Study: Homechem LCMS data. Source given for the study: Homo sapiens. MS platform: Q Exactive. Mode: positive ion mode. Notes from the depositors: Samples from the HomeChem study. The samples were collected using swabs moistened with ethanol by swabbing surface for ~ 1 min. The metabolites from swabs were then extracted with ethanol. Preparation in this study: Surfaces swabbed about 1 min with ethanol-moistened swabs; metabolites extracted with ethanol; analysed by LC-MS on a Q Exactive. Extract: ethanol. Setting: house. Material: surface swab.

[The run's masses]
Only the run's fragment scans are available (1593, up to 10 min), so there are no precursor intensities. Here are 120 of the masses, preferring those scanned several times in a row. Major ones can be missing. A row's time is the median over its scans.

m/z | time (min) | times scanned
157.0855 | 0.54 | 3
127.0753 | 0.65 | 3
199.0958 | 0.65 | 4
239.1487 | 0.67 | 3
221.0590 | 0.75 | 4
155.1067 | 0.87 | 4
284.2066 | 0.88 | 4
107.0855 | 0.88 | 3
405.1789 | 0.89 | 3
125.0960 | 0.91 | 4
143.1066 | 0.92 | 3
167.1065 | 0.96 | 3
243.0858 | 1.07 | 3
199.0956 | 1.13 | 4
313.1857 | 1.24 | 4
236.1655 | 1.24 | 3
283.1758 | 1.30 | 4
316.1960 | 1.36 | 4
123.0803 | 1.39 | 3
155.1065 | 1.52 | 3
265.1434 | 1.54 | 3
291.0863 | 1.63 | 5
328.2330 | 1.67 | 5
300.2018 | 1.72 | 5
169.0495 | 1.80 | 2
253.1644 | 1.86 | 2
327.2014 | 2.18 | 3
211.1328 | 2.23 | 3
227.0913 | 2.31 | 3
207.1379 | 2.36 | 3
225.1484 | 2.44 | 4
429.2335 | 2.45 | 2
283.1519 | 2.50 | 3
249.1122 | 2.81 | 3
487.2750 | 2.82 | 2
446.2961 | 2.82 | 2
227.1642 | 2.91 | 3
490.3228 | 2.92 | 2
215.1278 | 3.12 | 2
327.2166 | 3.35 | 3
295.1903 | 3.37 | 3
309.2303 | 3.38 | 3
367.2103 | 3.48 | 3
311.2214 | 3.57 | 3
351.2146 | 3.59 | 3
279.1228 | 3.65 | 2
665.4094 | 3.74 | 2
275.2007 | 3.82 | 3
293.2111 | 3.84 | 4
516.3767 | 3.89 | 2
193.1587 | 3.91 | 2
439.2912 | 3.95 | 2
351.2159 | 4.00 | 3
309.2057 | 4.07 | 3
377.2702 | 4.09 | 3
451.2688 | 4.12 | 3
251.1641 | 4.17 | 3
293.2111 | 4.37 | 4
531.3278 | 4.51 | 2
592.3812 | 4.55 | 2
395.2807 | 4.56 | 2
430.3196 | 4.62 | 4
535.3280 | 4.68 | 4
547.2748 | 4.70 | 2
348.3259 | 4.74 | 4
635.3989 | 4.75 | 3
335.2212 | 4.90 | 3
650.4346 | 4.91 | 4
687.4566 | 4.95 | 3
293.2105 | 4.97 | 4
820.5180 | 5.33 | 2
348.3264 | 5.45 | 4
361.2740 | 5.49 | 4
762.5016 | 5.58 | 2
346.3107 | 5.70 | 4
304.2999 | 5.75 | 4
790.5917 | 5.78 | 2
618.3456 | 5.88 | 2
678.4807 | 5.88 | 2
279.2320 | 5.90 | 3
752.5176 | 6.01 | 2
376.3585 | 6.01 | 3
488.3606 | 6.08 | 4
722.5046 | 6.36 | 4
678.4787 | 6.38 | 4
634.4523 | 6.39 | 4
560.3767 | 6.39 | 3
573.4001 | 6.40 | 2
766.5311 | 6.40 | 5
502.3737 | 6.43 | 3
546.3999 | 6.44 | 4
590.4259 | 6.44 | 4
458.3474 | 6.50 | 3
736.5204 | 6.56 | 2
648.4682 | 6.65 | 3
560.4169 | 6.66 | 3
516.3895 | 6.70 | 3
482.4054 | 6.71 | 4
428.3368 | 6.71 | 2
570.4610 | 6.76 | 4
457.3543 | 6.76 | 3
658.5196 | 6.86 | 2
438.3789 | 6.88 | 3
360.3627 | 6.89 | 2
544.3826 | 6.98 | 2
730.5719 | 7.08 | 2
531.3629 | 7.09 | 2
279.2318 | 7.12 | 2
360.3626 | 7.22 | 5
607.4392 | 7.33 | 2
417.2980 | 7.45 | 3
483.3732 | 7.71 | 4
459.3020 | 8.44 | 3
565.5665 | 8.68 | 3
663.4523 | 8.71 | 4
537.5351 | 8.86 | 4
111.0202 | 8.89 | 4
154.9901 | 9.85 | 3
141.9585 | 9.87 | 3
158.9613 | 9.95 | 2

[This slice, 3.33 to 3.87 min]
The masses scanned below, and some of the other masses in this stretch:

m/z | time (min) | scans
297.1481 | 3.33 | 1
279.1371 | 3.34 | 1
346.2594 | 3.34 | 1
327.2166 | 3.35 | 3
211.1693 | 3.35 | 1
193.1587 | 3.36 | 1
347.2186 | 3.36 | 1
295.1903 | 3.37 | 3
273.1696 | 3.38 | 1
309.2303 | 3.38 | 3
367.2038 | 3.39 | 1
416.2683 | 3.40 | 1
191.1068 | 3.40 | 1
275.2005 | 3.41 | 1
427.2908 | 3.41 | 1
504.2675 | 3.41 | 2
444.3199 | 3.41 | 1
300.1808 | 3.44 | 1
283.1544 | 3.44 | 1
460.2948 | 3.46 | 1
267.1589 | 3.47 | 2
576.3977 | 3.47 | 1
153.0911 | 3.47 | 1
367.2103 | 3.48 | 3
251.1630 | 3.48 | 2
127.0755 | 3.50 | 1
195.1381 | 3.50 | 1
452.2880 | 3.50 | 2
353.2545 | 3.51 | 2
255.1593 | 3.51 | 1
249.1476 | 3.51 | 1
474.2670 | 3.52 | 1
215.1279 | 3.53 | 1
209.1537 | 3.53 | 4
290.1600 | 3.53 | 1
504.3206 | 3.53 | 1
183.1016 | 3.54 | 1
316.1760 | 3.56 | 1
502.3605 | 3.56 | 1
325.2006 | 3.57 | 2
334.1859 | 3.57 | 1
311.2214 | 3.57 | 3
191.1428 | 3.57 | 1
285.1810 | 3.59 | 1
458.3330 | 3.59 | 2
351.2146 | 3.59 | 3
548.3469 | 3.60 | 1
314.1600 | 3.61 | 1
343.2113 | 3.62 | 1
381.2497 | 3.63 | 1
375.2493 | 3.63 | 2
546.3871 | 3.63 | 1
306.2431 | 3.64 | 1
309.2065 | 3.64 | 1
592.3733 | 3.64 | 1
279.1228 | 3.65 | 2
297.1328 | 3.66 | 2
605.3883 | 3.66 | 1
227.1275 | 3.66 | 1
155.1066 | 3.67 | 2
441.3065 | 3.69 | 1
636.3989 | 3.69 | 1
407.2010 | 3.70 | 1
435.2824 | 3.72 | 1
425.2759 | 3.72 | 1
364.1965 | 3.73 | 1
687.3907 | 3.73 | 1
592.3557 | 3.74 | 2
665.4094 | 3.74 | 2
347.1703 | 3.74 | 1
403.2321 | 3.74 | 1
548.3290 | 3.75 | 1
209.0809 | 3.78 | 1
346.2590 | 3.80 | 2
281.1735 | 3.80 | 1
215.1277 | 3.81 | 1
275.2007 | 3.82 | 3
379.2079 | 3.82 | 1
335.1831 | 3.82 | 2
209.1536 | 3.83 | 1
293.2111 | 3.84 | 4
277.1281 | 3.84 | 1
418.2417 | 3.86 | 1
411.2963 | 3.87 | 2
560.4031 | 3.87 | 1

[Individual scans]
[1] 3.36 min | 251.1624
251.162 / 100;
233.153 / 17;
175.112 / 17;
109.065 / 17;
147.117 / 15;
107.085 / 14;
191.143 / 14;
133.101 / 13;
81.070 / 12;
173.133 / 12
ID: Fragments with one fitting formula: 147.117 C11H15+, 133.101 C10H13+, 109.065 C7H9O+, 107.085 C8H11+, 81.070 C6H9+.

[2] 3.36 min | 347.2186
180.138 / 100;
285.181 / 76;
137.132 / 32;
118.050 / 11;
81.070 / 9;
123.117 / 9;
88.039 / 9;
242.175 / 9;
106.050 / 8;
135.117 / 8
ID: Tentatively CC1(C)CC(NC(=O)OCCO)CC(C)(CNC(=O)OCCO)C1 (C16H30N2O6, [M+H]+). (p = 0.63).
Structure candidates for C16H30N2O6 [M+H]+, most likely first:
- CC1(C)CC(NC(=O)OCCO)CC(C)(CNC(=O)OCCO)C1: 63%
- none of these: 37%
Annotated peaks:
- 81.070 C6H9+
- 88.039 C3H6NO2+
- 106.050 C3H8NO3+
- 118.050 C4H8NO3+
- 123.117 C9H15+
- 135.117 C10H15+
- 137.132 C10H17+
- 180.138 C11H18NO+
- 242.175 C13H24NO3+
- 285.181 C14H25N2O4+ (C2H6O2 lost)

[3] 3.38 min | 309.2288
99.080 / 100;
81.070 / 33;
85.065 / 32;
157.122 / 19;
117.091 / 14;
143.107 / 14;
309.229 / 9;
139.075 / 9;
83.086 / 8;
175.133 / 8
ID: Fragments with one fitting formula: 117.091 C6H13O2+, 99.080 C6H11O+, 85.065 C5H9O+, 83.086 C6H11+, 81.070 C6H9+. Formula candidates: C16H29N4O2+ 0.33.

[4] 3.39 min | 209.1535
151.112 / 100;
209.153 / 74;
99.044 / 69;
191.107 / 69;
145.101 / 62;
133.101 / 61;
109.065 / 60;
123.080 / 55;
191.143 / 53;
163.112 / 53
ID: Ion C13H21O2+, likely [M+H]+ of C13H20O2; structure open. (p = 0.83).
Annotated peaks:
- 99.044 C5H7O2+
- 109.065 C7H9O+
- 123.080 C8H11O+ (C5H10O lost)
- 133.101 C10H13+ (C3H8O2 lost)
- 145.101 C11H13+
- 151.112 C10H15O+ (C3H6O lost)
- 163.112 C11H15O+ (C2H6O lost)
- 191.143 C13H19O+ (H2O lost)
- 209.153 C13H21O2+ precursor

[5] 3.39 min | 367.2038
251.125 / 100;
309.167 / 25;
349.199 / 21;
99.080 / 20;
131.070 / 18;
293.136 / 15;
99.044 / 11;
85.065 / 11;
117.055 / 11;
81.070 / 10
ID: Fragments with one fitting formula: 131.070 C6H11O3+, 117.055 C5H9O3+, 99.080 C6H11O+, 99.044 C5H7O2+, 85.065 C5H9O+, 81.070 C6H9+.

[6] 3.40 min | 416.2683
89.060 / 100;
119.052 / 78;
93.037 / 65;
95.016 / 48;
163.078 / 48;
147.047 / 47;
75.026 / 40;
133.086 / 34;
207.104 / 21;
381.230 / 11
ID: Fragments with one fitting formula: 133.086 C6H13O3+, 89.060 C4H9O2+.

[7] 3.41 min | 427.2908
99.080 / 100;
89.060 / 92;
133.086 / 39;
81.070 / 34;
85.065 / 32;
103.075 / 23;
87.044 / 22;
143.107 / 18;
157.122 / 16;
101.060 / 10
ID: Ion C20H43O9+, likely [M+H]+ of C20H42O9; structure open. A better scan would help confirm this. (p = 0.81).
Annotated peaks:
- 81.070 C6H9+
- 85.065 C5H9O+
- 87.044 C4H7O2+
- 89.060 C4H9O2+
- 99.080 C6H11O+
- 101.060 C5H9O2+
- 103.075 C5H11O2+
- 133.086 C6H13O3+
- 143.107 C8H15O2+
- 157.122 C9H17O2+

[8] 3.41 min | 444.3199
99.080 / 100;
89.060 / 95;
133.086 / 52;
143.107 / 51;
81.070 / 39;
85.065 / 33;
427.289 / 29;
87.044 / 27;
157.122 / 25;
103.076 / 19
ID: Fragments with one fitting formula: 157.122 C9H17O2+, 143.107 C8H15O2+, 133.086 C6H13O3+, 103.076 C5H11O2+, 99.080 C6H11O+, 89.060 C4H9O2+, 87.044 C4H7O2+, 85.065 C5H9O+, 81.070 C6H9+.

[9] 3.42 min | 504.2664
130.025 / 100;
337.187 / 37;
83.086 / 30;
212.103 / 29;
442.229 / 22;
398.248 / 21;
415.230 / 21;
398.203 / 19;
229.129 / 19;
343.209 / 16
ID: Fragments with one fitting formula: 83.086 C6H11+.

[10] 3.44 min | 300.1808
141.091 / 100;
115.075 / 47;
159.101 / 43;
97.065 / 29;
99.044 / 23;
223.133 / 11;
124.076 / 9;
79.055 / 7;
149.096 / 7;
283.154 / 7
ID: Ion formula C15H26NO5+; adduct and structure open. (p = 0.94).
Annotated peaks:
- 79.055 C6H7+
- 97.065 C6H9O+
- 99.044 C5H7O2+
- 115.075 C6H11O2+
- 124.076 C7H10NO+
- 141.091 C8H13O2+
- 149.096 C10H13O+
- 159.101 C8H15O3+
- 223.133 C13H19O3+ (C2H7NO2 lost)
- 283.154 C15H23O5+ (NH3 lost)

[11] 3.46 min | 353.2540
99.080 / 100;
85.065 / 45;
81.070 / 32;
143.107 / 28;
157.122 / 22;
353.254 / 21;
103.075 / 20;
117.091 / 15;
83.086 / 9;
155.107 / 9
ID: Ion C17H37O7+, likely [M+H]+ of C17H36O7; structure open. A better scan would help confirm this. (p = 0.81).
Structure candidates for C17H36O7 [M+H]+, most likely first:
- CC(O)COC(C)COC(C)COC(C)COC(C)COCCO (in silico): 5%
- CC(CO)OCC(C)OCC(C)OCC(C)OCC(C)OCCO (in silico): 5%
- none of these: 90%
Annotated peaks:
- 81.070 C6H9+
- 83.086 C6H11+
- 85.065 C5H9O+
- 99.080 C6H11O+
- 103.075 C5H11O2+
- 117.091 C6H13O2+
- 143.107 C8H15O2+
- 155.107 C9H15O2+
- 157.122 C9H17O2+
- 353.254 C17H37O7+ precursor

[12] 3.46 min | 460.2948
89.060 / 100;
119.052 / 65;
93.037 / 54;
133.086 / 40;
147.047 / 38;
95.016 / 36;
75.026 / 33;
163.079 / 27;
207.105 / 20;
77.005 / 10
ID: Fragments with one fitting formula: 133.086 C6H13O3+, 89.060 C4H9O2+.

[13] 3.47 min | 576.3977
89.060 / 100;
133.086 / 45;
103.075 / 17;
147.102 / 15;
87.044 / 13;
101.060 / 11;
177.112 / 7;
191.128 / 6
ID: Ion C26H58NO12+, likely [M+NH4]+ of C26H54O12; structure open. (p = 0.96). Likely class: Organooxygen compounds.
Structure candidates for C26H54O12 [M+NH4]+, most likely first:
- COCCOCCOCCOCCOCCOCCOCCOCCOCCOCCOCCOC(C)C: 21%
- CCCOCCOCCOCCOCCOCCOCCOCCOCCOCCOCCOCCOC: 9%
- CCCOCCOCCOCCOCC(COCCOCCOCCOC)OCCOCCOCCOC: 4%
- none of these: 66%
Annotated peaks:
- 87.044 C4H7O2+
- 89.060 C4H9O2+
- 101.060 C5H9O2+
- 103.075 C5H11O2+
- 133.086 C6H13O3+
- 147.102 C7H15O3+
- 177.112 C8H17O4+
- 191.128 C9H19O4+

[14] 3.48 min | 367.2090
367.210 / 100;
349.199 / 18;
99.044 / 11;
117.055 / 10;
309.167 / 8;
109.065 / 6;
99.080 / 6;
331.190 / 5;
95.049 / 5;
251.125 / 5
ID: Tentative composition C18H32NaO6+. (p = 0.77).
Annotated peaks:
- 95.049 C6H7O+
- 99.044 C5H7O2+
- 99.080 C6H11O+
- 109.065 C7H9O+
- 117.055 C5H9O3+
- 251.125 C12H20NaO4+
- 309.167 C15H26NaO5+ (C3H6O lost)
- 349.199 C18H30NaO5+ (H2O lost)
- 367.210 C18H32NaO6+ precursor

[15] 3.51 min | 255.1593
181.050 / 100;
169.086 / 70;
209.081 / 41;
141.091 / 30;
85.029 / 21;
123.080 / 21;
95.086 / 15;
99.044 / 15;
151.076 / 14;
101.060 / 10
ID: Ion C14H23O4+, likely [M+H]+ of C14H22O4; structure open. (p = 0.75).
Annotated peaks:
- 85.029 C4H5O2+
- 95.086 C7H11+
- 99.044 C5H7O2+
- 101.060 C5H9O2+
- 123.080 C8H11O+
- 141.091 C8H13O2+
- 151.076 C9H11O2+
- 169.086 C9H13O3+ (C5H10O lost)

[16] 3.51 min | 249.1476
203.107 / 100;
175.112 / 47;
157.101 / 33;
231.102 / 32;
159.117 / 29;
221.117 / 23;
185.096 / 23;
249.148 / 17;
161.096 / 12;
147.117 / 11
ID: Tentative composition C15H21O3+. (p = 0.88).
Annotated peaks:
- 147.117 C11H15+
- 157.101 C12H13+ (C3H8O3 lost)
- 159.117 C12H15+ (C3H6O3 lost)
- 161.096 C11H13O+ (C4H8O2 lost)
- 175.112 C12H15O+ (C3H6O2 lost)
- 185.096 C13H13O+
- 203.107 C13H15O2+ (C2H6O lost)
- 221.117 C13H17O3+ (C2H4 lost)
- 249.148 C15H21O3+ precursor

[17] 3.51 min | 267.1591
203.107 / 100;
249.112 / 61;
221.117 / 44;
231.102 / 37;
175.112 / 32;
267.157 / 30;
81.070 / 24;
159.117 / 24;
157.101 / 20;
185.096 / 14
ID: Ion formula C15H23O4+; adduct and structure open. (p = 0.99).
Annotated peaks:
- 81.070 C6H9+
- 157.101 C12H13+
- 159.117 C12H15+
- 175.112 C12H15O+ (C3H8O3 lost)
- 185.096 C13H13O+
- 203.107 C13H15O2+
- 221.117 C13H17O3+ (C2H6O lost)
- 267.157 C15H23O4+ precursor

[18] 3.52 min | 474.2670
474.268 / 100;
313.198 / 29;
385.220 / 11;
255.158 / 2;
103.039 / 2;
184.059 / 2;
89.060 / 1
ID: Tentative composition C21H41NNaO9+. This ion alone may not settle the call. (p = 0.60).
Annotated peaks:
- 89.060 C4H9O2+
- 103.039 C4H7O3+
- 184.059 C6H11NNaO4+
- 255.158 C12H24NaO4+
- 313.198 C15H30NaO5+
- 385.220 C18H34NaO7+ (C3H7NO2 lost)
- 474.268 C21H41NNaO9+ precursor

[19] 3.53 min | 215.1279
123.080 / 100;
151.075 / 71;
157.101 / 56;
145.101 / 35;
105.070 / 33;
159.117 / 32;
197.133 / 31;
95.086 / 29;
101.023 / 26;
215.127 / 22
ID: Ion C11H19O4+, likely [M+H]+ of C11H18O4; structure open. (p = 0.92).
Annotated peaks:
- 95.086 C7H11+
- 101.023 C4H5O3+
- 105.070 C8H9+
- 123.080 C8H11O+ (C3H8O3 lost)
- 151.075 C9H11O2+
- 215.127 C11H19O4+ precursor

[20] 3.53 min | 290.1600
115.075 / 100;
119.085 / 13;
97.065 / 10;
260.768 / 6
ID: Ion formula C13H24NO6+; adduct and structure open. (p = 0.98).
Annotated peaks:
- 97.065 C6H9O+
- 115.075 C6H11O2+
- 119.085 C9H11+

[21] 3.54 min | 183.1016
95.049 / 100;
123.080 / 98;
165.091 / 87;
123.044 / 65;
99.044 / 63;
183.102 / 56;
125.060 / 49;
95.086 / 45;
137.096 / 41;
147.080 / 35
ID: Ion formula C10H15O3+; adduct and structure open. (p = 1.00).
Annotated peaks:
- 95.049 C6H7O+ (C4H8O2 lost)
- 95.086 C7H11+ (C3H4O3 lost)
- 99.044 C5H7O2+ (C5H8O lost)
- 123.044 C7H7O2+ (C3H8O lost)
- 123.080 C8H11O+ (C2H4O2 lost)
- 125.060 C7H9O2+ (C3H6O lost)
- 137.096 C9H13O+ (CH2O2 lost)
- 147.080 C10H11O+ (2 H2O lost)
- 165.091 C10H13O2+ (H2O lost)
- 183.102 C10H15O3+ precursor

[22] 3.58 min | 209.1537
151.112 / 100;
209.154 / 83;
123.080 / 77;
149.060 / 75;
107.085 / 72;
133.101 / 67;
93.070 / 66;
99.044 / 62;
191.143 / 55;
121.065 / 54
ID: Ion formula C13H21O2+; adduct and structure open. (p = 1.00).
Annotated peaks:
- 93.070 C7H9+
- 99.044 C5H7O2+
- 107.085 C8H11+
- 121.065 C8H9O+ (C5H12O lost)
- 123.080 C8H11O+ (C5H10O lost)
- 133.101 C10H13+ (C3H8O2 lost)
- 151.112 C10H15O+ (C3H6O lost)
- 191.143 C13H19O+ (H2O lost)
- 209.154 C13H21O2+ precursor

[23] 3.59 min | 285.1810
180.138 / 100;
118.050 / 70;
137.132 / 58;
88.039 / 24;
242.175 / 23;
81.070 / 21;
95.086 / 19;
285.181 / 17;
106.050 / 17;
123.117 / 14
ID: Ion formula C14H25N2O4+; adduct and structure open. (p = 0.99).
Annotated peaks:
- 81.070 C6H9+
- 88.039 C3H6NO2+
- 95.086 C7H11+
- 106.050 C3H8NO3+
- 118.050 C4H8NO3+
- 123.117 C9H15+
- 137.132 C10H17+
- 180.138 C11H18NO+
- 242.175 C13H24NO3+ (HNCO lost)
- 285.181 C14H25N2O4+ precursor

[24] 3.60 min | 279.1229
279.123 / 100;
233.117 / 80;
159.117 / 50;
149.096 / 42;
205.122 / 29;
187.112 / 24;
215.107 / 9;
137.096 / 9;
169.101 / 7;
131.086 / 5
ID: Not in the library, but it fragments like 8,9-epoxy-14-oxo-germacra-1,10E,4,5Z,7,11-trienolide (C=C1C(=O)OC2C=C(C)CCC=C(C=O)C3OC3C12) offset by +18.0106 = +H2O. That gives C15H19O5+. The scaffold is a hypothesis.
Annotated peaks:
- 131.086 C10H11+
- 149.096 C10H13O+
- 159.117 C12H15+
- 169.101 C13H13+
- 187.112 C13H15O+ (C2H4O4 lost)
- 205.122 C13H17O2+ (C2H2O3 lost)
- 215.107 C14H15O2+ (CH2O2 + H2O lost)
- 233.117 C14H17O3+ (CH2O2 lost)
- 279.123 C15H19O5+ precursor

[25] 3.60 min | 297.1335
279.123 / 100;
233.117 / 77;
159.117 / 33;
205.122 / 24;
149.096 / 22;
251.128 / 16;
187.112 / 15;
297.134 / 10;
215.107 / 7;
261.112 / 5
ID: Ion formula C15H21O6+; adduct and structure open. (p = 0.96).
Annotated peaks:
- 149.096 C10H13O+
- 159.117 C12H15+
- 187.112 C13H15O+
- 205.122 C13H17O2+ (C2H4O4 lost)
- 215.107 C14H15O2+
- 233.117 C14H17O3+ (CH2O2 + H2O lost)
- 251.128 C14H19O4+ (CH2O2 lost)
- 261.112 C15H17O4+ (2 H2O lost)
- 279.123 C15H19O5+ (H2O lost)
- 297.134 C15H21O6+ precursor

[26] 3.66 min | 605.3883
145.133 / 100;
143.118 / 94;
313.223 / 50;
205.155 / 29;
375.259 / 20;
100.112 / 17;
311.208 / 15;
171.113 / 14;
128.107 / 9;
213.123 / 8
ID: Fragments with one fitting formula: 171.113 C8H15N2O2+, 145.133 C7H17N2O+, 143.118 C7H15N2O+, 128.107 C7H14NO+, 100.112 C6H14N+.

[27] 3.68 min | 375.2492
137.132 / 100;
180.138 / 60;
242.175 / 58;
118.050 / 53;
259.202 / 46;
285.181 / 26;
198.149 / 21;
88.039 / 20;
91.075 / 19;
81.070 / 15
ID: Ion C18H35N2O6+, likely [M+H]+ of C18H34N2O6; structure open. (p = 0.93).
Annotated peaks:
- 81.070 C6H9+
- 88.039 C3H6NO2+
- 91.075 C4H11O2+
- 118.050 C4H8NO3+
- 137.132 C10H17+
- 180.138 C11H18NO+
- 198.149 C11H20NO2+
- 242.175 C13H24NO3+
- 259.202 C13H27N2O3+
- 285.181 C14H25N2O4+ (C4H10O2 lost)

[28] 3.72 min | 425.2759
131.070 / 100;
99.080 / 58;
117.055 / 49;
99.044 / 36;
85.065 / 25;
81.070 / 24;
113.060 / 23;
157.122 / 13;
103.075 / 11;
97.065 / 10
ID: Formula candidates: C21H37N4O5+ 0.68. If right, neutral C21H36N4O5, [M+H]+. Assuming C21H37N4O5+: fragment formulas: 157.122 C9H17O2+, 131.070 C6H11O3+, 117.055 C5H9O3+, 113.060 C6H9O2+, 103.075 C5H11O2+, 99.080 C6H11O+, 99.044 C5H7O2+, 97.065 C6H9O+, 85.065 C5H9O+, 81.070 C6H9+.

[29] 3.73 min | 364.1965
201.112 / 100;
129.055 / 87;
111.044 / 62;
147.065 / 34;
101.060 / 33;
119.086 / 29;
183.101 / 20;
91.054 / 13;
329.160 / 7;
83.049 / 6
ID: Tentatively 6-[4-(5-carboxypentanoyloxy)butoxy]-6-oxohexanoic acid, O=C(O)CCCCC(=O)OCCCCOC(=O)CCCCC(=O)O (C16H26O8, [M+NH4]+). (p = 0.62). Likely class: Carboxylic acids and derivatives.
Structure candidates for C16H26O8 [M+NH4]+, most likely first:
- 6-[4-(5-carboxypentanoyloxy)butoxy]-6-oxohexanoic acid, O=C(O)CCCCC(=O)OCCCCOC(=O)CCCCC(=O)O: 62%
- 6-[3-(5-carboxypentanoyloxy)butoxy]-6-oxohexanoic acid, CC(CCOC(=O)CCCCC(=O)O)OC(=O)CCCCC(=O)O: 15%
- none of these: 23%
Annotated peaks:
- 83.049 C5H7O+
- 91.054 C7H7+
- 101.060 C5H9O2+
- 111.044 C6H7O2+
- 119.086 C9H11+
- 129.055 C6H9O3+
- 147.065 C6H11O4+
- 183.101 C10H15O3+
- 201.112 C10H17O4+
- 329.160 C16H25O7+ (H2O + NH3 lost)

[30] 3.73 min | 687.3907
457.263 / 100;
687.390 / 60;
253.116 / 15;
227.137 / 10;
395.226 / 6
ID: Tentative composition C31H55N6O11+. This ion alone may not settle the call. (p = 0.52)

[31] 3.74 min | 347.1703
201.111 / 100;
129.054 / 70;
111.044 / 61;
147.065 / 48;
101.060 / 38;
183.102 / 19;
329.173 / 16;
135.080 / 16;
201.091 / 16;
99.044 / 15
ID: Elutes with scan 29, and the two masses fit one molecule, C16H26O8, as [M+NH4]+ there and [M+H]+ here. That would make the ion C16H27O8+.
Structure candidates for C16H26O8 [M+H]+, most likely first:
- 6-[4-(5-carboxypentanoyloxy)butoxy]-6-oxohexanoic acid, O=C(O)CCCCC(=O)OCCCCOC(=O)CCCCC(=O)O: 46%
- 6-[3-(5-carboxypentanoyloxy)butoxy]-6-oxohexanoic acid, CC(CCOC(=O)CCCCC(=O)O)OC(=O)CCCCC(=O)O: 15%
- CC(COC(=O)CCCCC(=O)O)COC(=O)CCCCC(=O)O: 5%
- none of these: 34%
Annotated peaks:
- 99.044 C5H7O2+
- 101.060 C5H9O2+
- 111.044 C6H7O2+
- 129.054 C6H9O3+
- 135.080 C9H11O+
- 147.065 C6H11O4+
- 183.102 C10H15O3+
- 201.091 C13H13O2+
- 201.111 C10H17O4+

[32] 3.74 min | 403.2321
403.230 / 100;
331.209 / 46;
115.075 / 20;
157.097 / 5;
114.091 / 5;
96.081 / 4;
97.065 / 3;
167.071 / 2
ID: Tentative composition C20H35O8+. This ion alone may not settle the call.

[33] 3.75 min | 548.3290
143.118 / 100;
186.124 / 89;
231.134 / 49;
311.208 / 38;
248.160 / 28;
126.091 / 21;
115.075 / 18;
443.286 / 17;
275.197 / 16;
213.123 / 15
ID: Ion C24H46N5O9+, likely [M+H]+ of C24H45N5O9; structure open. (p = 0.81). Likely class: Carboxylic acids and derivatives.
Annotated peaks:
- 115.075 C6H11O2+
- 126.091 C7H12NO+
- 143.118 C7H15N2O+
- 186.124 C8H16N3O2+
- 213.123 C10H17N2O3+
- 231.134 C10H19N2O4+
- 248.160 C10H22N3O4+
- 275.197 C13H27N2O4+
- 311.208 C15H27N4O3+
- 443.286 C21H39N4O6+

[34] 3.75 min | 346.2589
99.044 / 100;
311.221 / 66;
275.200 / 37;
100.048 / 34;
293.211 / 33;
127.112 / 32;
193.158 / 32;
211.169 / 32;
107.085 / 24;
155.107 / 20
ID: Tentative composition C18H36NO5+. A better scan would help confirm this. (p = 0.75).
Annotated peaks:
- 99.044 C5H7O2+
- 107.085 C8H11+
- 127.112 C8H15O+
- 155.107 C9H15O2+
- 211.169 C13H23O2+
- 275.200 C18H27O2+
- 293.211 C18H29O3+ (2 H2O + NH3 lost)
- 311.221 C18H31O4+ (H2O + NH3 lost)

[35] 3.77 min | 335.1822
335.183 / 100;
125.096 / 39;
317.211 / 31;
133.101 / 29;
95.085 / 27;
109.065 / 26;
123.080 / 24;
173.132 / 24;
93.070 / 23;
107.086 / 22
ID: Ion C17H28NaO5+, likely [M+Na]+ of C17H28O5; structure open. A better scan would help confirm this. (p = 0.73).
Annotated peaks:
- 93.070 C7H9+
- 95.085 C7H11+
- 107.086 C8H11+
- 109.065 C7H9O+
- 123.080 C8H11O+
- 125.096 C8H13O+
- 133.101 C10H13+
- 173.132 C13H17+
- 335.183 C17H28NaO5+ precursor

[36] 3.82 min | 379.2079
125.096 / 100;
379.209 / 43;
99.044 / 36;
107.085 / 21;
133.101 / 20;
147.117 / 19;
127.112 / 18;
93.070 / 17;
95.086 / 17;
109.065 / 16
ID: Tentative composition C19H32NaO6+. This ion alone may not settle the call. (p = 0.73).
Annotated peaks:
- 93.070 C7H9+
- 95.086 C7H11+
- 99.044 C5H7O2+
- 107.085 C8H11+
- 109.065 C7H9O+
- 125.096 C8H13O+
- 127.112 C8H15O+
- 133.101 C10H13+
- 147.117 C11H15+
- 379.209 C19H32NaO6+ precursor

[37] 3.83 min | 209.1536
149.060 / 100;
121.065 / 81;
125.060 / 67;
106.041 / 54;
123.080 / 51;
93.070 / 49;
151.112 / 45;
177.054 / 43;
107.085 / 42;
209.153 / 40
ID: Ion C13H21O2+, likely [M+H]+ of C13H20O2; structure open. (p = 0.91).
Annotated peaks:
- 93.070 C7H9+
- 106.041 C7H6O+•
- 107.085 C8H11+
- 121.065 C8H9O+ (C5H12O lost)
- 123.080 C8H11O+ (C5H10O lost)
- 125.060 C7H9O2+ (C6H12 lost)
- 151.112 C10H15O+ (C3H6O lost)
- 209.153 C13H21O2+ precursor

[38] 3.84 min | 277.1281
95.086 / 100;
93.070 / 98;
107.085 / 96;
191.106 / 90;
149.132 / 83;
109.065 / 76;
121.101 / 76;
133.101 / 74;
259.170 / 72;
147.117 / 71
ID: Likely Triethyl citrate, CCOC(=O)CC(O)(CC(=O)OCC)C(=O)OCC (C12H20O7, [M+H]+). A better scan would help confirm this. (p = 0.73).
Structure candidates for C12H20O7 [M+H]+, most likely first:
- Triethyl citrate, CCOC(=O)CC(O)(CC(=O)OCC)C(=O)OCC: 73%
- diethyl 3-hydroxy-3-(2-methoxyacetyl)pentanedioate, CCOC(=O)CC(O)(CC(=O)OCC)C(=O)COC: 3%
- none of these: 24%
Annotated peaks:
- 93.070 C7H9+
- 95.086 C7H11+
- 107.085 C8H11+
- 109.065 C7H9O+
- 121.101 C9H13+
- 133.101 C10H13+
- 147.117 C11H15+

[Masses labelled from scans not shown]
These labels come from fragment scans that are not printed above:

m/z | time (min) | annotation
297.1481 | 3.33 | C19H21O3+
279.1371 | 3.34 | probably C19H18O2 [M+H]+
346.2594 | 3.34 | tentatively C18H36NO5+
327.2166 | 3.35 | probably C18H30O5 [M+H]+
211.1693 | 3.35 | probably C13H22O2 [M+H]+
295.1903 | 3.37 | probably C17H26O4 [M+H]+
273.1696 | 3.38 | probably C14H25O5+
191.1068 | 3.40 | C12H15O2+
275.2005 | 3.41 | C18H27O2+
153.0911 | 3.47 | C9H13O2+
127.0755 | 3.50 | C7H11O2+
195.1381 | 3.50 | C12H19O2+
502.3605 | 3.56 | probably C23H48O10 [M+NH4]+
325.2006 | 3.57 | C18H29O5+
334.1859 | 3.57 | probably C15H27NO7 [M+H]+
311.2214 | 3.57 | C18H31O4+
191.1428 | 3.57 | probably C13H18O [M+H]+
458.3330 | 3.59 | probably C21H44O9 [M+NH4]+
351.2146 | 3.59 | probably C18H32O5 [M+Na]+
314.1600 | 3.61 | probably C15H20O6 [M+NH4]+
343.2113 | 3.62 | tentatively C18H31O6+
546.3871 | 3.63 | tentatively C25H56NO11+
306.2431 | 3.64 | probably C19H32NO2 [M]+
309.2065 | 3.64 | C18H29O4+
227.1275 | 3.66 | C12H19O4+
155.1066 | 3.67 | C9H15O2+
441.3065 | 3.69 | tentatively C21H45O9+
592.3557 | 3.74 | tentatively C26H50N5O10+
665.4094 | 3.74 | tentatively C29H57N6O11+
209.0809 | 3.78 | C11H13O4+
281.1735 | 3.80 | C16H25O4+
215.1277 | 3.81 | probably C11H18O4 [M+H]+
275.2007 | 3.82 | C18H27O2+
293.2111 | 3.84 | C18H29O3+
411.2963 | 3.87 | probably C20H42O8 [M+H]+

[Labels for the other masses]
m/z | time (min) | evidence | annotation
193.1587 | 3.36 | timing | probably [M+H-H2O]+ of the molecule that gives 211.1693 (C13H22O2)
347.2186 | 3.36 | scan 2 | tentatively CC1(C)CC(NC(=O)OCCO)CC(C)(CNC(=O)OCCO)C1, C16H30N2O6 [M+H]+, usually a lab contaminant
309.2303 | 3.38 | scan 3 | unknown
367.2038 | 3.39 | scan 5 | unknown
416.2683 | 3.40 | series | likely an ethoxylated polymer, in a series with steps of C2H4O
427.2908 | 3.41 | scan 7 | probably C20H42O9 [M+H]+
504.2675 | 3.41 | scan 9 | unknown
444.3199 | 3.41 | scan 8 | unknown
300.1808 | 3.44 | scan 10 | C15H26NO5+
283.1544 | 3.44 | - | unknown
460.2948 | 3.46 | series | likely an ethoxylated polymer, in a series with steps of C2H4O
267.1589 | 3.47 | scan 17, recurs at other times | C15H23O4+ (perhaps background, or a peak's tail)
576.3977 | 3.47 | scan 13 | probably C26H54O12 [M+NH4]+
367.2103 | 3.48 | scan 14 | tentatively C18H32NaO6+
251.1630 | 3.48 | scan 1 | unknown
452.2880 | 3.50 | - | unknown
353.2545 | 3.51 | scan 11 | probably C17H36O7 [M+H]+
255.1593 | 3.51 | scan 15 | probably C14H22O4 [M+H]+
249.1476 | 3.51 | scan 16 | tentatively C15H21O3+
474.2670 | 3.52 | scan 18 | tentatively C21H41NNaO9+
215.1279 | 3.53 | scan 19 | probably C11H18O4 [M+H]+
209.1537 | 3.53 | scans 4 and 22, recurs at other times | probably C13H20O2 [M+H]+ (perhaps background, or a peak's tail)
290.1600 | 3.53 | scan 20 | C13H24NO6+
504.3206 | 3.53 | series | likely an ethoxylated polymer, in a series with steps of C2H4O
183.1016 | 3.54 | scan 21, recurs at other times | C10H15O3+ (perhaps background, or a peak's tail)
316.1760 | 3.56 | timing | probably [M+H-H2O]+ of the molecule that gives 334.1859 (C15H27NO7)
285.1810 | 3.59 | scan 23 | C14H25N2O4+
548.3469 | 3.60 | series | likely an ethoxylated polymer, in a series with steps of C2H4O
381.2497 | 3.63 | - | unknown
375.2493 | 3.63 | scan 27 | probably C18H34N2O6 [M+H]+
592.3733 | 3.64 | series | likely an ethoxylated polymer, in a series with steps of C2H4O
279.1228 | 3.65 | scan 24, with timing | probably [M+H-H2O]+ of the molecule that gives 314.1600 (C15H20O6)
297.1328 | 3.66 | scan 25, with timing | probably [M+H]+ of the molecule that gives 314.1600 (C15H20O6)
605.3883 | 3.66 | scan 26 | unknown
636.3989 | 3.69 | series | likely an ethoxylated polymer, in a series with steps of C2H4O
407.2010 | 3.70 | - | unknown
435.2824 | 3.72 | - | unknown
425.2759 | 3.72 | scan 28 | unknown
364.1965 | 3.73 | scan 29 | tentatively 6-[4-(5-carboxypentanoyloxy)butoxy]-6-oxohexanoic acid, C16H26O8 [M+NH4]+, usually a lab contaminant
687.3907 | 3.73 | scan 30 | tentatively C31H55N6O11+
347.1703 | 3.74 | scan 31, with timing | probably [M+H]+ of the molecule that gives 364.1965 (C16H26O8), usually a lab contaminant
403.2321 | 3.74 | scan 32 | tentatively C20H35O8+
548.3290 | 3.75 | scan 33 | probably C24H45N5O9 [M+H]+
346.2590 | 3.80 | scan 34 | tentatively C18H36NO5+
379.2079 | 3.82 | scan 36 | tentatively C19H32NaO6+
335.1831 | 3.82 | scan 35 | probably C17H28O5 [M+Na]+
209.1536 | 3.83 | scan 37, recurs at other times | probably C13H20O2 [M+H]+ (perhaps background, or a peak's tail)
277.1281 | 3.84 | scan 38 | likely Triethyl citrate, C12H20O7 [M+H]+, usually a lab contaminant
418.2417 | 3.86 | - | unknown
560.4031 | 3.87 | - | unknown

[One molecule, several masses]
- At 3.35 min, 2 masses probably come from one molecule, C13H22O2: 211.1693 [M+H]+ and 193.1587 [M+H-H2O]+.
- At 3.57 min, 2 masses probably come from one molecule, C15H27NO7: 334.1859 [M+H]+ and 316.1760 [M+H-H2O]+.
- At 3.61 min, 3 masses probably come from one molecule, C15H20O6: 314.1600 [M+NH4]+, 297.1328 [M+H]+ and 279.1228 [M+H-H2O]+.
- At 3.73 min, 2 masses probably come from one molecule, tentatively 6-[4-(5-carboxypentanoyloxy)butoxy]-6-oxohexanoic acid (C16H26O8), usually a lab contaminant: 364.1965 [M+NH4]+ and 347.1703 [M+H]+.